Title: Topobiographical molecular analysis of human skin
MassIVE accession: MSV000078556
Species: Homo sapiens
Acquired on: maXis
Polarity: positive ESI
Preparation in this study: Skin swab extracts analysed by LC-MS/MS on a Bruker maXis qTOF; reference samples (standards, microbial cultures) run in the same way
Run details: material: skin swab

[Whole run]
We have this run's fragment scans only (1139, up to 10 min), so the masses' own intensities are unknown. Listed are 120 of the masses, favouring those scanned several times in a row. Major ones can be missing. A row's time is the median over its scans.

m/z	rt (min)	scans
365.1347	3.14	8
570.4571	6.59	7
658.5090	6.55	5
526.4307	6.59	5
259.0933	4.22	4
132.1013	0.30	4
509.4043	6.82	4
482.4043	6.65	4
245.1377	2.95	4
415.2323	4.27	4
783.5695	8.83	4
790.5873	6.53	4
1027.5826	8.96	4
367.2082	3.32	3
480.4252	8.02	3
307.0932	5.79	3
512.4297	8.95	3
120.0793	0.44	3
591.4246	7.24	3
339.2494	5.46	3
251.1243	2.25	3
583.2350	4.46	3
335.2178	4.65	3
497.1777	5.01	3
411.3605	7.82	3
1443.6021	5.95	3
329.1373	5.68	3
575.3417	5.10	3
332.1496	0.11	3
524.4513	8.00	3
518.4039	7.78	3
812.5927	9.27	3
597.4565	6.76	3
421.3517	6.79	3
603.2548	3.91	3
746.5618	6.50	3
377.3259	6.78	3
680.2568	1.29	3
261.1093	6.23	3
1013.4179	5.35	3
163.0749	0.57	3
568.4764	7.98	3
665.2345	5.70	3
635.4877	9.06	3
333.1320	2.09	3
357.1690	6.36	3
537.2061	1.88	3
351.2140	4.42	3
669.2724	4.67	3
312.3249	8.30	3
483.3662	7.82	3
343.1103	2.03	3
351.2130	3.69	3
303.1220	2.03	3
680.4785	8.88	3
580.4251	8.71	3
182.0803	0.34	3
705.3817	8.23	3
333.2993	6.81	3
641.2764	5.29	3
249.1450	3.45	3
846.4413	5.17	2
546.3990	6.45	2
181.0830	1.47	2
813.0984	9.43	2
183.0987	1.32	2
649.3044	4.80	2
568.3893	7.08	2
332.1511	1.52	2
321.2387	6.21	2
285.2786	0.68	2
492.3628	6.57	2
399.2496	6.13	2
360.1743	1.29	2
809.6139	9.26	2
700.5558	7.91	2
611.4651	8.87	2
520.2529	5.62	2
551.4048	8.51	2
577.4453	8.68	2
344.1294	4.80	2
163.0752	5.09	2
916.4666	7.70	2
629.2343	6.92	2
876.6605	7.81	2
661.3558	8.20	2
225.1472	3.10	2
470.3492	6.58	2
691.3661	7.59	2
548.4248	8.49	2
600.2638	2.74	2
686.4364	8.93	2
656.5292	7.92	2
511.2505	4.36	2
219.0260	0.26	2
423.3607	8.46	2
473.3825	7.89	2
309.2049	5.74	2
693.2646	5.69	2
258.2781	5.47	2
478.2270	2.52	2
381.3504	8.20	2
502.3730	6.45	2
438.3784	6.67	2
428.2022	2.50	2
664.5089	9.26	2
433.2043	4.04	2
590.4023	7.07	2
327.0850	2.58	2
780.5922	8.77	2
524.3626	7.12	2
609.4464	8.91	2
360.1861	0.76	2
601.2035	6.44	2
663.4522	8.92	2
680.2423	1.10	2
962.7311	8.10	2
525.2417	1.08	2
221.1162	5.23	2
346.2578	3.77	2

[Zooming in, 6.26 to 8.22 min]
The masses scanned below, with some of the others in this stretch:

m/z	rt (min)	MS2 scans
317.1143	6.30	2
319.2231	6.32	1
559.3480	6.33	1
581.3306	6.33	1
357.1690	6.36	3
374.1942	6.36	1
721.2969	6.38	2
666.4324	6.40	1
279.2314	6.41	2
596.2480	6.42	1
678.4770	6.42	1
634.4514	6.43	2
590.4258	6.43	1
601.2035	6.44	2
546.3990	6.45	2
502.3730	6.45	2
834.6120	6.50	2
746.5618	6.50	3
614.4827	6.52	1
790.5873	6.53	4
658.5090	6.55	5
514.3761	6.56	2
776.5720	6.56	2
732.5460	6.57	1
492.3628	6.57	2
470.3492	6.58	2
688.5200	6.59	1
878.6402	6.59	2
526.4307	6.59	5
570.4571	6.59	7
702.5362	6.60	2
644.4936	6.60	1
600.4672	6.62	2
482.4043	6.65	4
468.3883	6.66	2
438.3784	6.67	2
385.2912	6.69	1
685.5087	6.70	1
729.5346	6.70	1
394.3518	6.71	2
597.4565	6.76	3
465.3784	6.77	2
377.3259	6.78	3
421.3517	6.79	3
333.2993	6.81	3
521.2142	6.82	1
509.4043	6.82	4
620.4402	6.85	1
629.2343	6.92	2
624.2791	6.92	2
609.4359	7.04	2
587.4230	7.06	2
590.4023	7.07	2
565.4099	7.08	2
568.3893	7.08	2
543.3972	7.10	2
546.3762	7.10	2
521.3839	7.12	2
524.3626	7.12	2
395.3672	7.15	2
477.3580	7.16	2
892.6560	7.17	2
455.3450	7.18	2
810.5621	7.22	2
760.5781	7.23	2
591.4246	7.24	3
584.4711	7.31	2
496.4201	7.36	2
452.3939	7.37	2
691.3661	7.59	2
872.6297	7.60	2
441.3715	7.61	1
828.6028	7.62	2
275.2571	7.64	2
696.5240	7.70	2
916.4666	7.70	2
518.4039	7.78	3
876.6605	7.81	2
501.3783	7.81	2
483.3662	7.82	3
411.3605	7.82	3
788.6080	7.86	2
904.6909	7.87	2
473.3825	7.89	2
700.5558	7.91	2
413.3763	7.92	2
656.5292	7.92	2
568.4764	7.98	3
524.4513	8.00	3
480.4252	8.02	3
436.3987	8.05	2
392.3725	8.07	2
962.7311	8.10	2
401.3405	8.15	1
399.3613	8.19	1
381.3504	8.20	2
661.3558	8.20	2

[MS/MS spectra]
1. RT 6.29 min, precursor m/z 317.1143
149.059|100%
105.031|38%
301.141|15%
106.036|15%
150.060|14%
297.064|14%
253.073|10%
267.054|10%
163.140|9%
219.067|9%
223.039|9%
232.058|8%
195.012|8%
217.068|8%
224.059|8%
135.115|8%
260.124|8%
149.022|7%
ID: Likely formula C15H21ClO5 ([M+H]+, ion C15H22ClO5+). This scan alone may not settle the call.
Annotated peaks:
- m/z 105.031 C7H5O+
- m/z 135.115 C10H15+
- m/z 149.022 C8H5O3+
- m/z 149.059 C9H9O2+
Ranked candidates for C15H21ClO5 [M+H]+:
- 2-[2-[2-(2-chloroethoxy)ethoxy]ethoxy]ethyl benzoate, O=C(OCCOCCOCCOCCCl)c1ccccc1 (in silico) 13%
- none of these 87%

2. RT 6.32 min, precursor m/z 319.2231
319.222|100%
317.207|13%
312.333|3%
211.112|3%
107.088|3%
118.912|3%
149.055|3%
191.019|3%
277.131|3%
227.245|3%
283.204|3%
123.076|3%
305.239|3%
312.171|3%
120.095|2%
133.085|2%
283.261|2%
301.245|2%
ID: Tentative composition C18H32NaO3+. This ion alone may not settle the call.

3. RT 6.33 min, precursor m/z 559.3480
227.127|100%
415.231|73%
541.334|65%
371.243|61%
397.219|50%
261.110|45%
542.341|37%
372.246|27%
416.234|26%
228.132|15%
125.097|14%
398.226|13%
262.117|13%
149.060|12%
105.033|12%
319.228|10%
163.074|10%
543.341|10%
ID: Tentative composition C29H51O10+.
Annotated peaks:
- m/z 105.033 C7H5O+
- m/z 125.097 C8H13O+
- m/z 149.060 C9H9O2+
- m/z 163.074 C10H11O2+
- m/z 227.127 C12H19O4+
- m/z 261.110 C15H17O4+
- m/z 319.228 C20H31O3+
- m/z 371.243 C20H35O6+
- m/z 397.219 C21H33O7+
- m/z 415.231 C21H35O8+
- m/z 541.334 C29H49O9+ loss of H2O

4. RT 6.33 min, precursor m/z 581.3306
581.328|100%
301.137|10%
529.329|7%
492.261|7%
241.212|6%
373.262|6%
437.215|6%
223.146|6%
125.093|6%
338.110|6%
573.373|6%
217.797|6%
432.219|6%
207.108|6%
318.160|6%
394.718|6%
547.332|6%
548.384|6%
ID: Tentative composition C29H50NaO10+. This ion alone may not settle the call.

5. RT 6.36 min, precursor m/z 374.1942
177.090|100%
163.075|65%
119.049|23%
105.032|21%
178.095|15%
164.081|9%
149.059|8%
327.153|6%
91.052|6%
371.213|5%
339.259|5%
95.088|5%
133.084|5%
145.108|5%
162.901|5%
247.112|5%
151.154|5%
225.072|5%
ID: Tentative composition C21H28NO5+. Likely class: Benzene and substituted derivatives.
Annotated peaks:
- m/z 91.052 C7H7+
- m/z 105.032 C7H5O+
- m/z 119.049 C8H7O+
- m/z 149.059 C9H9O2+
- m/z 163.075 C10H11O2+
- m/z 177.090 C11H13O2+
- m/z 225.072 C11H13O5+
- m/z 247.112 C18H15O+
Ranked candidates for C21H24O5 [M+NH4]+:
- 3-(3-benzoyloxypropoxy)propyl 4-methylbenzoate, Cc1ccc(C(=O)OCCCOCCCOC(=O)c2ccccc2)cc1 22%
- none of these 78%

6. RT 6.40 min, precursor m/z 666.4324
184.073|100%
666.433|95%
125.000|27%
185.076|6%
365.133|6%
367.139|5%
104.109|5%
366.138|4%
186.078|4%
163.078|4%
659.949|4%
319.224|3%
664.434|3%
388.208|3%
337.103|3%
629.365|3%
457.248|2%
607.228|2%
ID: Tentatively the lipid PC 25:1;O2 (C33H64NO10P, [M+H]+).
Annotated peaks:
- m/z 125.000 C2H6O4P+
- m/z 666.433 C33H65NO10P+ (precursor)

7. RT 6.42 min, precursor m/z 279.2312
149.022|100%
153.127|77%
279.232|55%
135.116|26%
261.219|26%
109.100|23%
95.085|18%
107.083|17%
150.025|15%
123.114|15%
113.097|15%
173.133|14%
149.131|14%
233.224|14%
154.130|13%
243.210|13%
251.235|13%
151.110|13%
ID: Composition C18H31O2+; not identified further.
Annotated peaks:
- m/z 95.085 C7H11+
- m/z 107.083 C8H11+
- m/z 109.100 C8H13+
- m/z 113.097 C7H13O+
- m/z 123.114 C9H15+
- m/z 135.116 C10H15+
- m/z 149.131 C11H17+
- m/z 151.110 C10H15O+
- m/z 153.127 C10H17O+
- m/z 233.224 C17H29+ loss of CH2O2
- m/z 243.210 C18H27+ loss of 2 H2O
- m/z 251.235 C17H31O+ loss of CO
- m/z 261.219 C18H29O+ loss of H2O
- m/z 279.232 C18H31O2+ (precursor)

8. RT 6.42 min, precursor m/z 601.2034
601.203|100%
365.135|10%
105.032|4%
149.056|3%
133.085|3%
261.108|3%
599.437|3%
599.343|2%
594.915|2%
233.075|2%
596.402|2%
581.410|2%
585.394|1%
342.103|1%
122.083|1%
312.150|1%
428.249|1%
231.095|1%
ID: Tentative composition C32H34NaO10+. This ion alone may not settle the call.
Annotated peaks:
- m/z 133.085 C6H13O3+
- m/z 149.056 C7H10NaO2+
- m/z 233.075 C11H14NaO4+
- m/z 601.203 C32H34NaO10+ (precursor)

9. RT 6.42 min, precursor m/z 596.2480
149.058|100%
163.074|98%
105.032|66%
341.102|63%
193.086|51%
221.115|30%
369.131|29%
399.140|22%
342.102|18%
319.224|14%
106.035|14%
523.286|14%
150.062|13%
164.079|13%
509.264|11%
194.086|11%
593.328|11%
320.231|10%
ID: Tentative composition C32H38NO10+.
Annotated peaks:
- m/z 105.032 C7H5O+
- m/z 149.058 C9H9O2+
- m/z 163.074 C10H11O2+
- m/z 193.086 C11H13O3+
- m/z 221.115 C13H17O3+
- m/z 319.224 C20H31O3+
- m/z 341.102 C19H17O6+
- m/z 369.131 C21H21O6+
- m/z 399.140 C22H23O7+

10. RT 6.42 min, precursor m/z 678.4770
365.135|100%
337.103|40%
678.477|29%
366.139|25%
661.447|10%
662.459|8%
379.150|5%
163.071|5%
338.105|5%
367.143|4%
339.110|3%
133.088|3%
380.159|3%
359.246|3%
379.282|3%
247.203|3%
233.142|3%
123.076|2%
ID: Tentative composition C35H68NO11+. This scan alone may not settle the call.

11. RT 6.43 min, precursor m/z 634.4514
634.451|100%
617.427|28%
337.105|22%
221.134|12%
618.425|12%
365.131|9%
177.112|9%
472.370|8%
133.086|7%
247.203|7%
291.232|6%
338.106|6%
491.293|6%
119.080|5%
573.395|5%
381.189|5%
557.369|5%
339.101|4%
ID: [M+NH4]+ of C33H60O10; best candidate, uncertain: Nonoxynol-9, CCCCCCCCCc1ccc(OCCOCCOCCOCCOCCOCCOCCOCCOCCO)cc1.
Annotated peaks:
- m/z 133.086 C6H13O3+
- m/z 177.112 C8H17O4+
- m/z 221.134 C17H17+
- m/z 247.203 C17H27O+
- m/z 291.232 C19H31O2+
- m/z 557.369 C30H53O9+
- m/z 573.395 C31H57O9+ loss of C2H7NO
- m/z 617.427 C33H61O10+ loss of NH3
- m/z 634.451 C33H64NO10+ (precursor)
Ranked candidates for C33H60O10 [M+NH4]+:
- Nonoxynol-9, CCCCCCCCCc1ccc(OCCOCCOCCOCCOCCOCCOCCOCCOCCO)cc1 58%
- none of these 42%

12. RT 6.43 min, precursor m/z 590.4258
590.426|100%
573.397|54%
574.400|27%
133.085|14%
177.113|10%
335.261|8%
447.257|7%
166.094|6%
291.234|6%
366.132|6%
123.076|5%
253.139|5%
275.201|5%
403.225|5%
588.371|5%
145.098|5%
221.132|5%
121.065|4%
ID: Likely formula C31H56O9 ([M+NH4]+, ion C31H60NO9+). This scan alone may not settle the call.
Annotated peaks:
- m/z 121.065 C8H9O+
- m/z 221.132 C17H17+
- m/z 253.139 C14H21O4+
- m/z 275.201 C18H27O2+
- m/z 447.257 C22H39O9+
- m/z 573.397 C31H57O9+ loss of NH3
- m/z 590.426 C31H60NO9+ (precursor)
Ranked candidates for C31H56O9 [M+NH4]+:
- CCCCCCCCCc1ccc(OCCOCCOCCOCCOCCOCCOCCOCCO)cc1 47%
- CCCCCCC(C)(C)c1ccc(OCCOCCOCCOCCOCCOCCOCCOCCO)cc1 3%
- none of these 50%

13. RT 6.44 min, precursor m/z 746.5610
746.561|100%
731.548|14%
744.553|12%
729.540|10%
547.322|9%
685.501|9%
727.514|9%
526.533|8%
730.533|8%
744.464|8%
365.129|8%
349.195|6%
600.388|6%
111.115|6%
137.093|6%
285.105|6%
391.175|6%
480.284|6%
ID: Tentative composition C37H80NO13+. This scan alone may not settle the call.

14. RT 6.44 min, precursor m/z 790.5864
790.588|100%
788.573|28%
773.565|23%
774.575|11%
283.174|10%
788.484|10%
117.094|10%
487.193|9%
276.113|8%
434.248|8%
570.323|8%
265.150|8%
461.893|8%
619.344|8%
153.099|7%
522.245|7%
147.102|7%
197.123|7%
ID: Tentative composition C39H84NO14+. This scan alone may not settle the call.

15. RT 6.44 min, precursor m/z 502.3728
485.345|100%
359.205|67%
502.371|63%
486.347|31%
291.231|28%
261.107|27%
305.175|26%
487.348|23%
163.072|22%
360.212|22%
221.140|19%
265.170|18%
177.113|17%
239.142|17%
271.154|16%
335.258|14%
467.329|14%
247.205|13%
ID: Likely formula C27H48O7 ([M+NH4]+, ion C27H52NO7+). This scan alone may not settle the call.
Annotated peaks:
- m/z 239.142 C17H19O+
- m/z 247.205 C17H27O+
- m/z 271.154 C14H23O5+
- m/z 359.205 C18H31O7+
- m/z 467.329 C27H47O6+ loss of H2O + NH3
- m/z 485.345 C27H49O7+ loss of NH3
- m/z 502.371 C27H52NO7+ (precursor)
Ranked candidates for C27H48O7 [M+NH4]+:
- CCCCCCC(C)(C)c1ccc(OCCOCCOCCOCCOCCOCCO)cc1 13%
- CCCCCCCCCc1ccc(OCCOCCOCCOCCOCCOCCO)cc1 3%
- none of these 84%

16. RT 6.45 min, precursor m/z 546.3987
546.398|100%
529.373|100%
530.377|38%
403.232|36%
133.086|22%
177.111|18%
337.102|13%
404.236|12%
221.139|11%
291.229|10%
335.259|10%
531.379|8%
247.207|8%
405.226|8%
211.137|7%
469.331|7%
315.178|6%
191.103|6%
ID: Likely formula C29H52O8 ([M+NH4]+, ion C29H56NO8+). This scan alone may not settle the call.
Annotated peaks:
- m/z 247.207 C17H27O+
- m/z 291.229 C19H31O2+
- m/z 315.178 C16H27O6+
- m/z 403.232 C20H35O8+
- m/z 529.373 C29H53O8+ loss of NH3
- m/z 546.398 C29H56NO8+ (precursor)
Ranked candidates for C29H52O8 [M+NH4]+:
- CCCCCCC(C)(C)c1ccc(OCCOCCOCCOCCOCCOCCOCCO)cc1 6%
- CCCCCCCCCc1ccc(OCCOCCOCCOCCOCCOCCOCCO)cc1 4%
- none of these 90%

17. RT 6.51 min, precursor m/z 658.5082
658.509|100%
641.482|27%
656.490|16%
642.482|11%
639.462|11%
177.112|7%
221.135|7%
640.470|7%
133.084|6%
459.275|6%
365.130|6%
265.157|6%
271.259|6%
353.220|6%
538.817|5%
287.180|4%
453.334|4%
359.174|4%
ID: Tentative composition C33H72NO11+. This scan alone may not settle the call.
Annotated peaks:
- m/z 133.084 C6H13O3+
- m/z 177.112 C8H17O4+
- m/z 221.135 C10H21O5+
- m/z 265.157 C19H21O+
- m/z 271.259 C17H35O2+
- m/z 287.180 C22H23+
- m/z 453.334 C23H49O8+
- m/z 459.275 C20H43O11+
- m/z 641.482 C33H69O11+ loss of NH3
- m/z 658.509 C33H72NO11+ (precursor)

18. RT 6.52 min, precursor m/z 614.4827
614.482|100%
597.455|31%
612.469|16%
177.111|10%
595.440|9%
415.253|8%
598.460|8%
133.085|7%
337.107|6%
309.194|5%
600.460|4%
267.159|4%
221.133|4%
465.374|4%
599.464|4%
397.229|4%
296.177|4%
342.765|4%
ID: Likely formula C31H64O10 ([M+NH4]+, ion C31H68NO10+). Likely class: Organooxygen compounds. This scan alone may not settle the call.
Annotated peaks:
- m/z 133.085 C6H13O3+
- m/z 177.111 C8H17O4+
- m/z 221.133 C17H17+
- m/z 267.159 C15H23O4+
- m/z 415.253 C18H39O10+
- m/z 465.374 C25H53O7+
- m/z 597.455 C31H65O10+ loss of NH3
- m/z 614.482 C31H68NO10+ (precursor)

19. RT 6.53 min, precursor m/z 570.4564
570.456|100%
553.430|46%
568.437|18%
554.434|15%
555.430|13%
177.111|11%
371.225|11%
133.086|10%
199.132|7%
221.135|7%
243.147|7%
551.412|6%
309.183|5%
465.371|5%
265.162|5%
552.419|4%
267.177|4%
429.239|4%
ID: Likely formula C29H60O9 ([M+NH4]+, ion C29H64NO9+). Likely class: Organooxygen compounds. This scan alone may not settle the call.
Annotated peaks:
- m/z 133.086 C6H13O3+
- m/z 177.111 C8H17O4+
- m/z 199.132 C11H19O3+
- m/z 221.135 C10H21O5+
- m/z 265.162 C12H25O6+
- m/z 267.177 C12H27O6+
- m/z 371.225 C16H35O9+
- m/z 465.371 C25H53O7+
- m/z 553.430 C29H61O9+ loss of NH3
- m/z 570.456 C29H64NO9+ (precursor)
Ranked candidates for C29H60O9 [M+NH4]+:
- CCCCCCCCCCCCCOCCOCCOCCOCCOCCOCCOCCOCCO 27%
- CC(C)CCCCCCCCCCOCCOCCOCCOCCOCCOCCOCCOCCO 6%
- none of these 67%

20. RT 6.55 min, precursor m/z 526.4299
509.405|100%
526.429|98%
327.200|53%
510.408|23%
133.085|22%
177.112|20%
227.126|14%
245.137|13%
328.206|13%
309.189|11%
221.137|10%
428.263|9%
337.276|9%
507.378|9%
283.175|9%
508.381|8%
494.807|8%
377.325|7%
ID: Likely formula C27H56O8 ([M+NH4]+, ion C27H60NO8+). Likely class: Organooxygen compounds.
Annotated peaks:
- m/z 227.126 C12H19O4+
- m/z 245.137 C12H21O5+
- m/z 283.175 C12H27O7+
- m/z 327.200 C14H31O8+
- m/z 377.325 C21H45O5+
- m/z 509.405 C27H57O8+ loss of NH3
- m/z 526.429 C27H60NO8+ (precursor)
Ranked candidates for C27H56O8 [M+NH4]+:
- CC(C)CCCCCCCCCCOCCOCCOCCOCCOCCOCCOCCO 15%
- CCCCCCCCCCCCCOCCOCCOCCOCCOCCOCCOCCO 13%
- none of these 72%

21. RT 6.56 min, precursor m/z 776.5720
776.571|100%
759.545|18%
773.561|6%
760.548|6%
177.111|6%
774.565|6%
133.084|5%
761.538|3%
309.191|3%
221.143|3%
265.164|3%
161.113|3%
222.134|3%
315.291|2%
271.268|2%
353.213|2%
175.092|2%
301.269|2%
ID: Tentative composition C38H82NO14+. This ion alone may not settle the call.
Annotated peaks:
- m/z 133.084 C6H13O3+
- m/z 177.111 C8H17O4+
- m/z 222.134 C9H20NO5+
- m/z 265.164 C12H25O6+
- m/z 301.269 C18H37O3+
- m/z 309.191 C14H29O7+
- m/z 759.545 C38H79O14+ loss of NH3

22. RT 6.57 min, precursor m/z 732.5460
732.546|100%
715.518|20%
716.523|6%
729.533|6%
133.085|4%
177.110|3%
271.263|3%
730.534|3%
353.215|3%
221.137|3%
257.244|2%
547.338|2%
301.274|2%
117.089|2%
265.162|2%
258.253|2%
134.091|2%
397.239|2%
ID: [M+NH4]+ of C36H74O13; a weak lead is CCCCCCCCCCCCOCCOCCOCCOCCOCCOCCOCCOCCOCCOCCOCCOCCO or something close to it. This scan alone may not settle the call.
Annotated peaks:
- m/z 117.089 C6H13O2+
- m/z 133.085 C6H13O3+
- m/z 177.110 C8H17O4+
- m/z 221.137 C10H21O5+
- m/z 257.244 C16H33O2+
- m/z 265.162 C12H25O6+
- m/z 271.263 C17H35O2+
- m/z 301.274 C18H37O3+
- m/z 353.215 C16H33O8+
- m/z 715.518 C36H75O13+ loss of NH3
- m/z 732.546 C36H78NO13+ (precursor)

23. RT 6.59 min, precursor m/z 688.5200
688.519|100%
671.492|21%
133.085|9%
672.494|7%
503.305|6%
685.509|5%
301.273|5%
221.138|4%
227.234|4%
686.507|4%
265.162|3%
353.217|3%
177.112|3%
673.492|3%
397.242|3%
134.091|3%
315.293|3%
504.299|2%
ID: Likely formula C34H70O12 ([M+NH4]+, ion C34H74NO12+). Likely class: Organooxygen compounds. This scan alone may not settle the call.
Annotated peaks:
- m/z 133.085 C6H13O3+
- m/z 177.112 C8H17O4+
- m/z 221.138 C10H21O5+
- m/z 227.234 C15H31O+
- m/z 265.162 C12H25O6+
- m/z 301.273 C18H37O3+
- m/z 353.217 C16H33O8+
- m/z 503.305 C22H47O12+
- m/z 504.299 C21H46NO12+
- m/z 671.492 C34H71O12+ loss of NH3
- m/z 688.519 C34H74NO12+ (precursor)
Ranked candidates for C34H70O12 [M+NH4]+:
- CCCCCCCCCCCCOCCOCCOCCOCCOCCOCCOCCOCCOCCOCCOCCO 34%
- none of these 66%

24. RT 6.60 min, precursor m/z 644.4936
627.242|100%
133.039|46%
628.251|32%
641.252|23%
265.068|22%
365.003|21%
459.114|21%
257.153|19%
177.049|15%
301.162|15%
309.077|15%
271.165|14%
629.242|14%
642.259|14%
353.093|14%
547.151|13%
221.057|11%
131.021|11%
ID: Tentative composition C32H70NO11+. This scan alone may not settle the call.

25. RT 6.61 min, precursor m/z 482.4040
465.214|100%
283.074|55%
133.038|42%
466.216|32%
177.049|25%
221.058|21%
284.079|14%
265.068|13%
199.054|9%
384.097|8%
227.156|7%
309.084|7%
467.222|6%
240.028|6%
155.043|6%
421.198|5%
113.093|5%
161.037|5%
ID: Composition C25H56NO7+; not identified further. This scan alone may not settle the call. Much of the strong signal is not assigned to this ion.

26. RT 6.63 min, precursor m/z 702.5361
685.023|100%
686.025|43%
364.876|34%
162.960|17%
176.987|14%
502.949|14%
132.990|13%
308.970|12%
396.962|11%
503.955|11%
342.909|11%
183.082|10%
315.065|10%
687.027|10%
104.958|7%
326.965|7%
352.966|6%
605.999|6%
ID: Composition C35H76NO12+; not identified further. This scan alone may not settle the call.

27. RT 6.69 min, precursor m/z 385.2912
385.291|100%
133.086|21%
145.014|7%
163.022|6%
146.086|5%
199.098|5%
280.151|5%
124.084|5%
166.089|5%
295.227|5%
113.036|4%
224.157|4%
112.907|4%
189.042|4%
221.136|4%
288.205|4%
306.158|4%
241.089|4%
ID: Composition C20H42NaO5+; not identified further. This ion alone may not settle the call.

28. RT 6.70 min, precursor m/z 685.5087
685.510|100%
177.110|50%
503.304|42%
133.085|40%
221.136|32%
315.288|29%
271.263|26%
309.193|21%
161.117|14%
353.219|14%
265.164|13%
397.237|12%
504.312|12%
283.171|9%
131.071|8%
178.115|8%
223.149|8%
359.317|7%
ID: Tentative composition C35H73O12+.
Annotated peaks:
- m/z 131.071 C6H11O3+
- m/z 133.085 C6H13O3+
- m/z 161.117 C8H17O3+
- m/z 177.110 C8H17O4+
- m/z 221.136 C10H21O5+
- m/z 223.149 C17H19+
- m/z 265.164 C12H25O6+
- m/z 271.263 C17H35O2+
- m/z 283.171 C12H27O7+
- m/z 315.288 C19H39O3+
- m/z 353.219 C16H33O8+
- m/z 359.317 C21H43O4+
- m/z 397.237 C18H37O9+
- m/z 503.304 C22H47O12+
- m/z 685.510 C35H73O12+ (precursor)
Ranked candidates for C35H72O12 [M+H]+:
- CCCCCCCCCCCCCOCCOCCOCCOCCOCCOCCOCCOCCOCCOCCOCCO 41%
- none of these 59%

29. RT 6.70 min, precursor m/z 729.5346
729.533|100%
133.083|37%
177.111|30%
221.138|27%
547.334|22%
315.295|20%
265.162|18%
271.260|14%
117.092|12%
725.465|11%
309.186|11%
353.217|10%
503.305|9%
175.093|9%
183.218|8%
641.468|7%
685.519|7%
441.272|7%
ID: Tentative composition C37H77O13+.
Annotated peaks:
- m/z 117.092 C6H13O2+
- m/z 133.083 C6H13O3+
- m/z 177.111 C8H17O4+
- m/z 221.138 C10H21O5+
- m/z 265.162 C12H25O6+
- m/z 271.260 C17H35O2+
- m/z 353.217 C16H33O8+
- m/z 441.272 C20H41O10+
- m/z 503.305 C22H47O12+
- m/z 547.334 C24H51O13+
- m/z 729.533 C37H77O13+ (precursor)
Ranked candidates for C37H76O13 [M+H]+:
- CCCCCCCCCCCCCOCCOCCOCCOCCOCCOCCOCCOCCOCCOCCOCCOCCO 14%
- CC(C)CCCCCCCCCCOCCOCCOCCOCCOCCOCCOCCOCCOCCOCCOCCOCCO 5%
- CCCCCCCC(CCCCC)OCCOCCOCCOCCOCCOCCOCCOCCOCCOCCOCCOCCO 5%
- CCCCCCCCCCCCCC(O)COCCOCCOCCOCCOCCOCCOCCOCCOCCOCCOCCO 5%
- CCCCCCC(CCCCC)COCCOCCOCCOCCOCCOCCOCCOCCOCCOCCOCCOCCO 3%
- none of these 68%

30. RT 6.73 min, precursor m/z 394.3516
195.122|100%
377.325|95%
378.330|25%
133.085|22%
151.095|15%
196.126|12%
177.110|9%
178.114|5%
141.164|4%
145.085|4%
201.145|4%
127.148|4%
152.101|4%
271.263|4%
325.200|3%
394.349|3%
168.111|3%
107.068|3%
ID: Tentative composition C21H48NO5+.
Annotated peaks:
- m/z 141.164 C10H21+
- m/z 145.085 C7H13O3+
- m/z 151.095 C6H15O4+
- m/z 195.122 C8H19O5+
- m/z 377.325 C21H45O5+ loss of NH3
- m/z 394.349 C21H48NO5+ (precursor)
Ranked candidates for C21H44O5 [M+NH4]+:
- 2-[2-[2-(2-tridecoxyethoxy)ethoxy]ethoxy]ethanol, CCCCCCCCCCCCCOCCOCCOCCOCCO 11%
- none of these 89%

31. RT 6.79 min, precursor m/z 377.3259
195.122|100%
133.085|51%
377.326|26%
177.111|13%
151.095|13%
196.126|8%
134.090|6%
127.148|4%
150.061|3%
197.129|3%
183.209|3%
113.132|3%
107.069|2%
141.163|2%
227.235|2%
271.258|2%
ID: [M+H]+ of C21H44O5; a weak lead is 2-[2-[2-(2-tridecoxyethoxy)ethoxy]ethoxy]ethanol, CCCCCCCCCCCCCOCCOCCOCCOCCO or something close to it. Likely class: Organooxygen compounds.
Annotated peaks:
- m/z 127.148 C9H19+
- m/z 151.095 C6H15O4+
- m/z 195.122 C8H19O5+
- m/z 377.326 C21H45O5+ (precursor)

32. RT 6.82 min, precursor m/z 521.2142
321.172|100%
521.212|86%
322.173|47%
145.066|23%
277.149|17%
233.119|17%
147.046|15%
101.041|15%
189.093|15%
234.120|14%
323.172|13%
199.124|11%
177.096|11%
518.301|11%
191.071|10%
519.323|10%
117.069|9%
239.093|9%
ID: Tentative composition C28H34NaO8+. This ion alone may not settle the call.

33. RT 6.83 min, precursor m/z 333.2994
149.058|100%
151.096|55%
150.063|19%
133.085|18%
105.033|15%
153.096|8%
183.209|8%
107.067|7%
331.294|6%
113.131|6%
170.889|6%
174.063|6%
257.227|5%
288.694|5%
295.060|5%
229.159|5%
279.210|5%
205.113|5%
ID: Composition C19H41O4+; not identified further. This scan alone may not settle the call. Much of the strong signal is not assigned to this ion.

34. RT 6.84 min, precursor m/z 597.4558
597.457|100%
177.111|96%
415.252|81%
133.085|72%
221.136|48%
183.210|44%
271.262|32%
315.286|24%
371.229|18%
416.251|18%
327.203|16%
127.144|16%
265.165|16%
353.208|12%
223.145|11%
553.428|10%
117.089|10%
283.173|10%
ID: Likely formula C31H64O10 ([M+H]+, ion C31H65O10+). Likely class: Organooxygen compounds.
Annotated peaks:
- m/z 117.089 C6H13O2+
- m/z 133.085 C6H13O3+
- m/z 177.111 C8H17O4+
- m/z 183.210 C13H27+
- m/z 221.136 C10H21O5+
- m/z 223.145 C17H19+
- m/z 265.165 C12H25O6+
- m/z 271.262 C17H35O2+
- m/z 283.173 C12H27O7+
- m/z 315.286 C19H39O3+
- m/z 371.229 C16H35O9+
- m/z 415.252 C18H39O10+
- m/z 553.428 C29H61O9+ loss of C2H4O
- m/z 597.457 C31H65O10+ (precursor)
Ranked candidates for C31H64O10 [M+H]+:
- CCCCCCCCCCCCCOCCOCCOCCOCCOCCOCCOCCOCCOCCO 18%
- CC(C)CCCCCCCCCCOCCOCCOCCOCCOCCOCCOCCOCCOCCO 5%
- CCCCCCCCCCC(C)COCCOCCOCCOCCOCCOCCOCCOCCOCCO 3%
- none of these 74%

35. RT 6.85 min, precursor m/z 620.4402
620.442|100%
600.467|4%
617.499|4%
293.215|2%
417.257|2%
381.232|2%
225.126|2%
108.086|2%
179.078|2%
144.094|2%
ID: Tentative composition C30H63NNaO10+. This ion alone may not settle the call.

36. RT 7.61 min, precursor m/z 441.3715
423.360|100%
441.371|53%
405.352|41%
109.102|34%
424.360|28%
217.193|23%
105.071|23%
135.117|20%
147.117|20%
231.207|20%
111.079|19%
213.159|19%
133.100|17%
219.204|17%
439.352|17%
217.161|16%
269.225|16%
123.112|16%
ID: Composition C30H49O2+; not identified further.
Annotated peaks:
- m/z 105.071 C8H9+
- m/z 109.102 C8H13+
- m/z 111.079 C7H11O+
- m/z 133.100 C10H13+
- m/z 135.117 C10H15+
- m/z 147.117 C11H15+
- m/z 217.193 C16H25+
- m/z 231.207 C17H27+
- m/z 269.225 C20H29+
- m/z 405.352 C30H45+ loss of 2 H2O
- m/z 423.360 C30H47O+ loss of H2O
- m/z 441.371 C30H49O2+ (precursor)

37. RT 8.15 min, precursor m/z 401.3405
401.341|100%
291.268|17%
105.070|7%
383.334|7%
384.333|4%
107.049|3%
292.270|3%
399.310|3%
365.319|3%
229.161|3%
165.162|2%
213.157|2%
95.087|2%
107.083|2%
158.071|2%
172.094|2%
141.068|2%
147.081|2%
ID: Composition C27H45O2+; not identified further.
Annotated peaks:
- m/z 95.087 C7H11+
- m/z 105.070 C8H9+
- m/z 107.049 C7H7O+
- m/z 107.083 C8H11+
- m/z 141.068 C11H9+
- m/z 147.081 C10H11O+
- m/z 165.162 C12H21+
- m/z 291.268 C20H35O+
- m/z 365.319 C27H41+ loss of 2 H2O
- m/z 401.341 C27H45O2+ (precursor)

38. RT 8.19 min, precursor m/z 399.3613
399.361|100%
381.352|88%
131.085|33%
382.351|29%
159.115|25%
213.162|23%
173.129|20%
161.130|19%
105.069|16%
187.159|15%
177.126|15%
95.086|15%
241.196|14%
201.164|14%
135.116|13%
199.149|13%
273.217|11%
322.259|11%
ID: Composition C28H47O+; not identified further. Likely class: Steroids and steroid derivatives.
Annotated peaks:
- m/z 95.086 C7H11+
- m/z 105.069 C8H9+
- m/z 131.085 C10H11+
- m/z 135.116 C10H15+
- m/z 159.115 C12H15+
- m/z 177.126 C12H17O+
- m/z 199.149 C15H19+
- m/z 201.164 C15H21+
- m/z 213.162 C16H21+
- m/z 241.196 C18H25+
- m/z 273.217 C19H29O+
- m/z 381.352 C28H45+ loss of H2O
- m/z 399.361 C28H47O+ (precursor)
Ranked candidates for C28H46O [M+H]+:
- C=CC(C)CCCC(C)C1CCC2C3CC=C4CC(O)CCC4(C)C3CCC12C 7%
- ergosta-5,7-dien-3betabeta-ol, CC(C)C(C)CCC(C)C1CCC2C3=CC=C4CC(O)CCC4(C)C3CCC21C 6%
- Brassicasterol, CC(C)C(C)C=CC(C)C1CCC2C3CC=C4CC(O)CCC4(C)C3CCC12C 5%
- none of these 82%

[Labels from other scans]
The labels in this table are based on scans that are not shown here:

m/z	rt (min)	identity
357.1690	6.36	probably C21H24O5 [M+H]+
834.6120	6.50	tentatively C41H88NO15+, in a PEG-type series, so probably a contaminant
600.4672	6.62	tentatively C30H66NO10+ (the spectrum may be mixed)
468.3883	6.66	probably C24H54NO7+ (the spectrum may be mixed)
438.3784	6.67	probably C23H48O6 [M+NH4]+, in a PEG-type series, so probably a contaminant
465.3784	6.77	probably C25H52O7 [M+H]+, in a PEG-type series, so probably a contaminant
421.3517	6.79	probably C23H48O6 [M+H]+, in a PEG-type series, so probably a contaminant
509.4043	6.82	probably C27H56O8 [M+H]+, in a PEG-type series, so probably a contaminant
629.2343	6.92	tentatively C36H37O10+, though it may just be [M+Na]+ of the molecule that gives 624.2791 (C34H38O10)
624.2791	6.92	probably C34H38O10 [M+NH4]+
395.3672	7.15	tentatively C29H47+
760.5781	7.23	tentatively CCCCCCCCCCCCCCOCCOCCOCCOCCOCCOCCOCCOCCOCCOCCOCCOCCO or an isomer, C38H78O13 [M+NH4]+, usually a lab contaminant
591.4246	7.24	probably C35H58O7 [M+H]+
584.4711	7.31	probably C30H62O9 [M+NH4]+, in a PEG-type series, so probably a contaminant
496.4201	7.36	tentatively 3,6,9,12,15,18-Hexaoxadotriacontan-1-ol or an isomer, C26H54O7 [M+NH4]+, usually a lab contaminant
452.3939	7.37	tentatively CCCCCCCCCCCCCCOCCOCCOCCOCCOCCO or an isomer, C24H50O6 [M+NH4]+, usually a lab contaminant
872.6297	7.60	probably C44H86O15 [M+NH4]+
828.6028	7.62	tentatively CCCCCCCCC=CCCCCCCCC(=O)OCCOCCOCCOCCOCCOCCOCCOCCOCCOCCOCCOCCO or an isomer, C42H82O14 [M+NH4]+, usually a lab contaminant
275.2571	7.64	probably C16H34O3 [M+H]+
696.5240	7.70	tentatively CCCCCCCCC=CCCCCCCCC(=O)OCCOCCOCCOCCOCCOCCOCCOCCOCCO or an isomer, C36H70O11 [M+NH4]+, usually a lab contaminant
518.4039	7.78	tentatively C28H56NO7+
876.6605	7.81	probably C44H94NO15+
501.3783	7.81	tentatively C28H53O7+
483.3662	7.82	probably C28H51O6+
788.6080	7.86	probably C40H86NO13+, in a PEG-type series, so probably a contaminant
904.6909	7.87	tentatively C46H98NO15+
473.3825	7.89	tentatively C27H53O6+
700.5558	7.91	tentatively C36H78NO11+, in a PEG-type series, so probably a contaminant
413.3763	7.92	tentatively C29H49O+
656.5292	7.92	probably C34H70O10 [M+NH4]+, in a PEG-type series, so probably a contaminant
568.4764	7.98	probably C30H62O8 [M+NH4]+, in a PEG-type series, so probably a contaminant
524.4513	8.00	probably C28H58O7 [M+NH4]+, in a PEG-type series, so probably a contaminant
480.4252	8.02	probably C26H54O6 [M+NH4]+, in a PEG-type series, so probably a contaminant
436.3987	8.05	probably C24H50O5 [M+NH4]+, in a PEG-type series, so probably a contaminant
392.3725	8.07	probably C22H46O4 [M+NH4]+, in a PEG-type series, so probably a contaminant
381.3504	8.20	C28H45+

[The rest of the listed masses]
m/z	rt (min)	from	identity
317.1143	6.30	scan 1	probably C15H21ClO5 [M+H]+
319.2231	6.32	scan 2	tentatively C18H32NaO3+
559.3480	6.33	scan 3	tentatively C29H51O10+
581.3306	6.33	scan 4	tentatively C29H50NaO10+
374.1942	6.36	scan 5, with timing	probably [M+NH4]+ of the molecule that gives 357.1690 (C21H24O5)
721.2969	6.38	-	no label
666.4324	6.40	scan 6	tentatively PC 25:1;O2, C33H64NO10P [M+H]+
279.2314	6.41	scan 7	C18H31O2+
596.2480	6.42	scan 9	tentatively C32H38NO10+
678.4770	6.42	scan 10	tentatively C35H68NO11+, in a PEG-type series, so probably a contaminant
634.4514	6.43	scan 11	tentatively Nonoxynol-9, C33H60O10 [M+NH4]+, usually a lab contaminant
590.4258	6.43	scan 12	probably C31H56O9 [M+NH4]+, in a PEG-type series, so probably a contaminant
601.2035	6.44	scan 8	tentatively C32H34NaO10+
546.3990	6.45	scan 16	probably C29H52O8 [M+NH4]+, in a PEG-type series, so probably a contaminant
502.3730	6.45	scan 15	probably C27H48O7 [M+NH4]+, in a PEG-type series, so probably a contaminant
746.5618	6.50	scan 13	tentatively C37H80NO13+, in a PEG-type series, so probably a contaminant
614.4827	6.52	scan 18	probably C31H64O10 [M+NH4]+, in a PEG-type series, so probably a contaminant
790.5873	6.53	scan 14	tentatively C39H84NO14+, in a PEG-type series, so probably a contaminant
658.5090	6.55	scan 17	tentatively C33H72NO11+, in a PEG-type series, so probably a contaminant
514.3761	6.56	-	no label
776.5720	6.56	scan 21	tentatively C38H82NO14+
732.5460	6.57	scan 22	tentatively CCCCCCCCCCCCOCCOCCOCCOCCOCCOCCOCCOCCOCCOCCOCCOCCO or an isomer, C36H74O13 [M+NH4]+, usually a lab contaminant
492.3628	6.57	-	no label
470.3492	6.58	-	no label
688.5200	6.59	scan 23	probably C34H70O12 [M+NH4]+
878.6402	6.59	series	likely an ethoxylated polymer, one of a series 44.026 Da apart in neutral mass
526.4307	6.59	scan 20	probably C27H56O8 [M+NH4]+, in a PEG-type series, so probably a contaminant
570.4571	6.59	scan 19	probably C29H60O9 [M+NH4]+, in a PEG-type series, so probably a contaminant
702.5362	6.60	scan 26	probably C35H76NO12+, in a PEG-type series, so probably a contaminant
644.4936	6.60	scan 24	tentatively C32H70NO11+
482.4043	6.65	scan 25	probably C25H56NO7+ (the spectrum may be mixed), in a PEG-type series, so probably a contaminant
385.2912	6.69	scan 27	probably C20H42NaO5+
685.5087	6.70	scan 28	tentatively C35H73O12+
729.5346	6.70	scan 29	tentatively C37H77O13+
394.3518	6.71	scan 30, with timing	probably [M+NH4]+ of the molecule that gives 377.3259 (C21H44O5), usually a lab contaminant
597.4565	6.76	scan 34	probably C31H64O10 [M+H]+, in a PEG-type series, so probably a contaminant
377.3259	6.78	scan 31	tentatively 2-[2-[2-(2-tridecoxyethoxy)ethoxy]ethoxy]ethanol or an isomer, C21H44O5 [M+H]+, usually a lab contaminant
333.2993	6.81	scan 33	probably C19H41O4+ (the spectrum may be mixed), in a PEG-type series, so probably a contaminant
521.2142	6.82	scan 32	tentatively C28H34NaO8+
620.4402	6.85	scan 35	tentatively C30H63NNaO10+
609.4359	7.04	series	likely an ethoxylated polymer, one of a series 44.026 Da apart in neutral mass
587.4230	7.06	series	likely an ethoxylated polymer, one of a series 44.026 Da apart in neutral mass
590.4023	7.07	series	likely an ethoxylated polymer, one of a series 44.026 Da apart in neutral mass
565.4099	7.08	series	likely an ethoxylated polymer, one of a series 44.026 Da apart in neutral mass
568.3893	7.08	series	likely an ethoxylated polymer, one of a series 44.026 Da apart in neutral mass
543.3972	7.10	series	likely an ethoxylated polymer, one of a series 44.026 Da apart in neutral mass
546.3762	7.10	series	likely an ethoxylated polymer, one of a series 44.026 Da apart in neutral mass
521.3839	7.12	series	likely an ethoxylated polymer, one of a series 44.026 Da apart in neutral mass
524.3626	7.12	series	likely an ethoxylated polymer, one of a series 44.026 Da apart in neutral mass
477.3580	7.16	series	likely an ethoxylated polymer, one of a series 44.026 Da apart in neutral mass
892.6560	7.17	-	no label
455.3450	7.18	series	likely an ethoxylated polymer, one of a series 44.026 Da apart in neutral mass
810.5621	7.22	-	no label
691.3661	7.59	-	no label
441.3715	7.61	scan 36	C30H49O2+
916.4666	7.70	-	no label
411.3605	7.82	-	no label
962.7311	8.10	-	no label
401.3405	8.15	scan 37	C27H45O2+
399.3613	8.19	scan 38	C28H47O+
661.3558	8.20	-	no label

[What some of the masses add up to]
- At 6.36 min, 2 masses probably come from one molecule, C21H24O5: 357.1690 [M+H]+ and 374.1942 [M+NH4]+.
- At 6.78 min, 2 masses probably come from one molecule, tentatively 2-[2-[2-(2-tridecoxyethoxy)ethoxy]ethoxy]ethanol or an isomer (C21H44O5), usually a lab contaminant: 377.3259 [M+H]+ and 394.3518 [M+NH4]+.